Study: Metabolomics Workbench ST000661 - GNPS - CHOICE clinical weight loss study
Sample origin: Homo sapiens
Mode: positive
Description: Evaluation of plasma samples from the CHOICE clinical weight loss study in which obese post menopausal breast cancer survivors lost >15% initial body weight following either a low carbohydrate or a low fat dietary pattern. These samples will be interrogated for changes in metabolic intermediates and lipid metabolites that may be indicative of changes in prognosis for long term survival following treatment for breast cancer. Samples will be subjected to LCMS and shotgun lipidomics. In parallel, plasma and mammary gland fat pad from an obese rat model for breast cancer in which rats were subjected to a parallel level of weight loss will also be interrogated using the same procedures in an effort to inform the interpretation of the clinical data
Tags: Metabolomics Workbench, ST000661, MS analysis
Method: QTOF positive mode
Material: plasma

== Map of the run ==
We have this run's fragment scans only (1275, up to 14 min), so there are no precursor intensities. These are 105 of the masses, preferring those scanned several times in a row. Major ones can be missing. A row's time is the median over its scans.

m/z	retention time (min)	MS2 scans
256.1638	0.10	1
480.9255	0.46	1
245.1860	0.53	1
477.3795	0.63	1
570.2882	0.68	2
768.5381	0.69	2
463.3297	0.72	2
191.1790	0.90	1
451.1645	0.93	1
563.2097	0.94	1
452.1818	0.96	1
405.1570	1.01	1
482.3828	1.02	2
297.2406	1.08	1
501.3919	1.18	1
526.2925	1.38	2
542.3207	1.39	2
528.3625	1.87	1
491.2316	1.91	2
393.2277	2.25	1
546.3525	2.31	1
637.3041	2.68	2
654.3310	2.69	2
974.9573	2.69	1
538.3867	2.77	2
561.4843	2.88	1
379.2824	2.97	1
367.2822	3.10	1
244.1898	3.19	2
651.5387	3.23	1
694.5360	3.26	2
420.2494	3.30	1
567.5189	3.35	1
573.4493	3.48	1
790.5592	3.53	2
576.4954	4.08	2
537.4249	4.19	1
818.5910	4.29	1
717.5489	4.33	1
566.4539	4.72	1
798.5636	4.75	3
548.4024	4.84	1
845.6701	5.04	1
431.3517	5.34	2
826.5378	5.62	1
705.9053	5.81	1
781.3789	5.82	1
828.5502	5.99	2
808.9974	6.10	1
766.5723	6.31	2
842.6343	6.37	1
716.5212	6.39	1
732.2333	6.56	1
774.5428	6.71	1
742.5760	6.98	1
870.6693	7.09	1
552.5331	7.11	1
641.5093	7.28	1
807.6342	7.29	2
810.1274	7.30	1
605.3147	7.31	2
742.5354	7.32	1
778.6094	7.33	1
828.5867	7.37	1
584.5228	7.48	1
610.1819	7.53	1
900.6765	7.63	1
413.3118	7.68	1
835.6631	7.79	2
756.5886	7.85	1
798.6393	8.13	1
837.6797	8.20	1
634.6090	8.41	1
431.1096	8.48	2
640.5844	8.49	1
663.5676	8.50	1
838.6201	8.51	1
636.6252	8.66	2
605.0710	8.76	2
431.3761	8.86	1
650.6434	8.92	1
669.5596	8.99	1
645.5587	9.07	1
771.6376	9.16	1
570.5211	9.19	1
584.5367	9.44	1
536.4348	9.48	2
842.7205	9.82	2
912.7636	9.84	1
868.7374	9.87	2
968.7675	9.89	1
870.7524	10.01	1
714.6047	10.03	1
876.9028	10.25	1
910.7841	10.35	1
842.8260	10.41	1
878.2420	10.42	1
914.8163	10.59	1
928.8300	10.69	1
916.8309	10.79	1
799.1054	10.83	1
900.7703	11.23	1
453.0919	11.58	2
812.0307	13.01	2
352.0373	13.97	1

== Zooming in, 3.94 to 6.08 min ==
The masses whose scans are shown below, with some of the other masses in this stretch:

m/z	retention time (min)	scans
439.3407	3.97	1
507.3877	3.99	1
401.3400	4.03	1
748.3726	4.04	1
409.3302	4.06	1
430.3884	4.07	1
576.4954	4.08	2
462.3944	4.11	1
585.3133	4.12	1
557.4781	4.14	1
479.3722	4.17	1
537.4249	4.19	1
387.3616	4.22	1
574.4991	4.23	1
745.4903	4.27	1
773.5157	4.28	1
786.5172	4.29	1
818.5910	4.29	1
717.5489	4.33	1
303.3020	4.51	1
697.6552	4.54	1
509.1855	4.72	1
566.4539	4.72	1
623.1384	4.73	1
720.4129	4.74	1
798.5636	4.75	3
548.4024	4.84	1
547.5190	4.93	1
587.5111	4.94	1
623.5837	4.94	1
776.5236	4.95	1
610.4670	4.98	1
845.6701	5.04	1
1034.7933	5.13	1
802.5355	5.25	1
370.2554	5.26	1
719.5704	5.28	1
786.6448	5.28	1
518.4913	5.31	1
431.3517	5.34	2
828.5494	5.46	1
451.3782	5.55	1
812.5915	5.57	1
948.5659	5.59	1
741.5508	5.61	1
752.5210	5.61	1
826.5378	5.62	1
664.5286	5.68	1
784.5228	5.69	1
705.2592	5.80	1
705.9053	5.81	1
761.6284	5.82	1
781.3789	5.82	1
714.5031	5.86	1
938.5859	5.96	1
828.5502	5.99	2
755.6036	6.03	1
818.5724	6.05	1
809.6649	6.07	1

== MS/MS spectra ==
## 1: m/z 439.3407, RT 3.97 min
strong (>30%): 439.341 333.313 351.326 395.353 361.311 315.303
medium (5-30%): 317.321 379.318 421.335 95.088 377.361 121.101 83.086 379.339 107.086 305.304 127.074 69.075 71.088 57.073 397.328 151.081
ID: Composition C26H47O5+; not identified further. This ion alone may not settle the call.

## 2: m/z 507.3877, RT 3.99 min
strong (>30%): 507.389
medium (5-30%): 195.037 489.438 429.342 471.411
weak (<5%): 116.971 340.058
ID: Losses from the precursor: HCl to 471.411, C6H6 to 429.342. No confident formula. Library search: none.

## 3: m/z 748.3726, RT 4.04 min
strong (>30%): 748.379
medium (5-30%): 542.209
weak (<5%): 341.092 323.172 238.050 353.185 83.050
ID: Tentative formulas, best first: C35H58NO16+, score 0.43. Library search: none.

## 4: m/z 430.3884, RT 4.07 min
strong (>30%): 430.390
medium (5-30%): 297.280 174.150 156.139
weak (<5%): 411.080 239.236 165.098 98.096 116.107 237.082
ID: C25H52NO4+; most likely C25H51NO4 as [M+H]+. No structure assigned.
Peaks: 430.390: precursor; 297.280: C19H37O2+; 239.236: C16H31O+; 156.139: C9H18NO+; 116.107: C6H14NO+; 98.096: C6H12N+
Structure candidates for C25H51NO4 [M+H]+, most likely first: 0.17 CCCCCCCCCCCCCCCC(=O)OC(C)CN(CC(C)O)CC(C)O (in silico); 0.83 none of these

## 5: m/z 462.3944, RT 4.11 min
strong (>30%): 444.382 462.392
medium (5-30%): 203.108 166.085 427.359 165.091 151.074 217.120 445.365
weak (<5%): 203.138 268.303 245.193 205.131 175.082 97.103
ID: Composition C29H52NO3+; not identified further. A better scan would help confirm this.
Peaks: 462.392: precursor; 444.382: C29H50NO2+ loss of H2O; 427.359: C29H47O2+ loss of H2O + NH3; 203.108: C13H15O2+; 165.091: C10H13O2+

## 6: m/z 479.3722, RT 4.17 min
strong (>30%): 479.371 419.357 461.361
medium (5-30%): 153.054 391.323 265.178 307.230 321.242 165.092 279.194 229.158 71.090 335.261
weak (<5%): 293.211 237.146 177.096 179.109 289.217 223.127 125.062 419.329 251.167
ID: Composition C29H51O5+; not identified further. A better scan would help confirm this.

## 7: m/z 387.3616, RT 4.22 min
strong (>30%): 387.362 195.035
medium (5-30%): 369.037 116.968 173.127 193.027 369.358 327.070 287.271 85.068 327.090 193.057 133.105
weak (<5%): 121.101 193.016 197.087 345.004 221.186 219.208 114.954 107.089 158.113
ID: Low-mass fragments fit 121.101 C9H13+. No confident formula. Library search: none.

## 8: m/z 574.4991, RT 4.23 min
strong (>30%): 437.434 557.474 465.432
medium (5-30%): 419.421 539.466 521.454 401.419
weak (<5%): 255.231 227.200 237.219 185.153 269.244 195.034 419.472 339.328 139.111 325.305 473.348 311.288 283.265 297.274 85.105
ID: C33H68NO6+; most likely C33H64O6 as [M+NH4]+. No structure assigned.
Peaks: 539.466: C33H63O5+ loss of H2O + NH3; 521.454: C33H61O4+ loss of 2 H2O + NH3; 465.432: C30H57O3+; 437.434: C29H57O2+; 255.231: C16H31O2+; 227.200: C14H27O2+

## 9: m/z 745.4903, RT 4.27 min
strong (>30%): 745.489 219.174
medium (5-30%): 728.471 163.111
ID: Tentatively CC(C)(C)c1cc(Cn2c(=O)n(Cc3cc(C(C)(C)C)c(O)c(C(C)(C)C)c3)c(=O)n(Cc3cc(C(C)(C)C)c(O)c(C(C)(C)C)c3)c2=O)ccc1O (C44H61N3O6, [M+NH4]+).
Peaks: 745.489: precursor; 219.174: C15H23O+; 163.111: C11H15O+
Structure candidates for C44H61N3O6 [M+NH4]+, most likely first: 0.67 CC(C)(C)c1cc(Cn2c(=O)n(Cc3cc(C(C)(C)C)c(O)c(C(C)(C)C)c3)c(=O)n(Cc3cc(C(C)(C)C)c(O)c(C(C)(C)C)c3)c2=O)ccc1O; 0.33 none of these

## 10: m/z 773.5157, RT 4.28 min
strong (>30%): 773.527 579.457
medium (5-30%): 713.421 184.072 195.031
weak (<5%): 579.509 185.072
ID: Tentatively the lipid PS 35:3 (C41H74NO10P, [M+H]+). What was isolated is the M+1 isotope of that ion.

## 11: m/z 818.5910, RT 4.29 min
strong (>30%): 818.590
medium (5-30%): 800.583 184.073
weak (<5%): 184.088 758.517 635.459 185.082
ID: C44H85NO10P+; most likely C44H84NO10P as [M+H]+. No structure assigned. Likely class: Glycerophospholipids. A better scan would help confirm this.
Peaks: 818.590: precursor; 800.583: C44H83NO9P+ loss of H2O; 184.073: C5H15NO4P+

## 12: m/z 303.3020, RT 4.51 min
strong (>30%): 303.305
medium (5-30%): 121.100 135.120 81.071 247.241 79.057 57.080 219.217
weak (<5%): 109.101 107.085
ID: Ion formula probably C22H39+. A better scan would help confirm this.

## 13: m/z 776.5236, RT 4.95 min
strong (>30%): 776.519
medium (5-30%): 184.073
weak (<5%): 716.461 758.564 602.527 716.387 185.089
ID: Fragments are those of a phosphatidylcholine. Mass fits PC 36:7, C44H74NO8P, as [M+H]+.
Peaks: 776.519: precursor; 184.073: C5H15NO4P+

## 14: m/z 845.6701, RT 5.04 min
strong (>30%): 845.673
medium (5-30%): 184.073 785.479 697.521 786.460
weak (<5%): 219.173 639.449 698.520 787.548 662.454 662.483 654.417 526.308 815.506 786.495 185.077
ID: Ion formula probably C47H94N2O8P+. A better scan would help confirm this.

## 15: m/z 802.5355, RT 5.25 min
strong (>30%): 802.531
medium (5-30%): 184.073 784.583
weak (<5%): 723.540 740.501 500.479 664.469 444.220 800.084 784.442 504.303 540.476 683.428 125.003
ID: Fragments are those of a phosphatidylcholine. Mass fits PC 38:8, C46H76NO8P, as [M+H]+.
Peaks: 802.531: precursor; 740.501: C44H71NO6P+ loss of C2H6O2; 184.073: C5H15NO4P+

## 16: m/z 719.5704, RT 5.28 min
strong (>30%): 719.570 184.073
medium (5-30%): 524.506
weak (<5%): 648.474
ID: Ion formula probably C39H80N2O7P+. This ion alone may not settle the call.
Peaks: 719.570: precursor; 184.073: C5H15NO4P+

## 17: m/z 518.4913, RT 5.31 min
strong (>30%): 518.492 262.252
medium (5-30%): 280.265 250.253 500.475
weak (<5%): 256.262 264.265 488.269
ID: C34H64NO2+; most likely C34H65NO3 as [M+H-H2O]+. No structure assigned.
Peaks: 518.492: precursor; 280.265: C18H34NO+; 262.252: C18H32N+; 256.262: C16H34NO+; 250.253: C17H32N+

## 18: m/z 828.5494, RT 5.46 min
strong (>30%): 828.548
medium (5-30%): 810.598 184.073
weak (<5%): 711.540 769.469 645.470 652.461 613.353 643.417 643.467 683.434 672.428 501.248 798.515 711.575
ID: phosphatidylcholine; PC 40:9; C48H78NO8P; [M+H]+.
Peaks: 828.548: precursor; 711.540: C44H74NO4P+•; 643.467: C36H68O7P+; 184.073: C5H15NO4P+

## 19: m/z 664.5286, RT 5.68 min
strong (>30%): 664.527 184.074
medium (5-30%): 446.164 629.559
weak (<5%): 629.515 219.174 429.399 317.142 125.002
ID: [M+H]+ of PC O-28:0, C36H74NO7P (rule-based lipid annotation).
Peaks: 664.527: precursor; 219.174: C15H23O+; 184.074: C5H15NO4P+

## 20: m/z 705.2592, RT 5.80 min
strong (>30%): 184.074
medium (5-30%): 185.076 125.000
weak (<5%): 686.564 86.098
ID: Tentative formulas, best first: C35H40F3N2O10+, score 0.81. The first would be C35H39F3N2O10 as [M+H]+. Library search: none.

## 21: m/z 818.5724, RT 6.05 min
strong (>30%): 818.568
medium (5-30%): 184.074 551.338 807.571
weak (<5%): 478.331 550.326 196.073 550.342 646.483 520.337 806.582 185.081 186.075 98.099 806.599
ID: Formula only (level 4): ion C47H81NO8P+; adduct uncertain.
Peaks: 818.568: precursor; 646.483: C35H69NO7P+; 551.338: C30H50NO6P+•; 550.342: C31H51O6P+•; 520.337: C26H51NO7P+; 196.073: C6H15NO4P+; 185.081: C9H13O4+; 184.074: C5H15NO4P+

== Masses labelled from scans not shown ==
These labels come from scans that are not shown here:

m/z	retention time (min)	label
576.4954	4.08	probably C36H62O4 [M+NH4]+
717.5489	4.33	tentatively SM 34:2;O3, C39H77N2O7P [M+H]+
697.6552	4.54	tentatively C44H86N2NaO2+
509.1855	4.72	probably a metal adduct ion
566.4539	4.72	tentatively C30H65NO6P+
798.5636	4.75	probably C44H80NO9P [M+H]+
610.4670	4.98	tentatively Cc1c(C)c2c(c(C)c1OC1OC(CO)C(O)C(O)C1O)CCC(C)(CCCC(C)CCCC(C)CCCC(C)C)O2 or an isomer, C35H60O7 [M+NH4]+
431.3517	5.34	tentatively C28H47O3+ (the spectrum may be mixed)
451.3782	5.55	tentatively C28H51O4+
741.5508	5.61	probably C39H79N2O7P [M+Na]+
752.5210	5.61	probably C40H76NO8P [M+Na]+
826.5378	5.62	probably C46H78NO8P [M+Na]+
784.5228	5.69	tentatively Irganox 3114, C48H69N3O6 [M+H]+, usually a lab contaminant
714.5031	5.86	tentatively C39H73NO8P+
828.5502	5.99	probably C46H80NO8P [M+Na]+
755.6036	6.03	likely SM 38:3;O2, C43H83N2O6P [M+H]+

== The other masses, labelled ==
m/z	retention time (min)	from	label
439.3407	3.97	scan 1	probably C26H47O5+
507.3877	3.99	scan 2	not assigned
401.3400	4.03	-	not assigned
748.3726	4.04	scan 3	not assigned
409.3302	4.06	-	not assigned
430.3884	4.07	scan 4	probably C25H51NO4 [M+H]+
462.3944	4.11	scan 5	probably C29H52NO3+
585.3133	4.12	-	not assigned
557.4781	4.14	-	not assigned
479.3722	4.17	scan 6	probably C29H51O5+
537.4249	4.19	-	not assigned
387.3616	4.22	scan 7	not assigned
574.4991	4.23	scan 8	probably C33H64O6 [M+NH4]+
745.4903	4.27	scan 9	tentatively CC(C)(C)c1cc(Cn2c(=O)n(Cc3cc(C(C)(C)C)c(O)c(C(C)(C)C)c3)c(=O)n(Cc3cc(C(C)(C)C)c(O)c(C(C)(C)C)c3)c2=O)ccc1O, C44H61N3O6 [M+NH4]+, usually a lab contaminant
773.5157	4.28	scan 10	perhaps an isotope peak of C41H75NO10P+
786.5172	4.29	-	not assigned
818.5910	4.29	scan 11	probably C44H84NO10P [M+H]+
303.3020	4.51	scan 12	tentatively C22H39+
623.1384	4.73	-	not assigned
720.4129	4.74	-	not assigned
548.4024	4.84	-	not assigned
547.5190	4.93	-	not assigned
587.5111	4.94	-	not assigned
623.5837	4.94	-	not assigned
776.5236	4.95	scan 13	PC 36:7, C44H74NO8P [M+H]+
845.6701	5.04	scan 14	tentatively C47H94N2O8P+
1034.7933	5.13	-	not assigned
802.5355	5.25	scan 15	PC 38:8, C46H76NO8P [M+H]+
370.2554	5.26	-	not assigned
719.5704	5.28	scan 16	tentatively C39H80N2O7P+
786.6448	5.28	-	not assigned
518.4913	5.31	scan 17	probably C34H65NO3 [M+H-H2O]+
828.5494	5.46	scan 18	PC 40:9, C48H78NO8P [M+H]+
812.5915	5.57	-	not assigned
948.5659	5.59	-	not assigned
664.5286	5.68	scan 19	PC O-28:0, C36H74NO7P [M+H]+
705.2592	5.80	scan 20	not assigned
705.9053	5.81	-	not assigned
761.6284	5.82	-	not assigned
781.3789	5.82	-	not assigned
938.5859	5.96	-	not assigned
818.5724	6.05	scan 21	C47H81NO8P+
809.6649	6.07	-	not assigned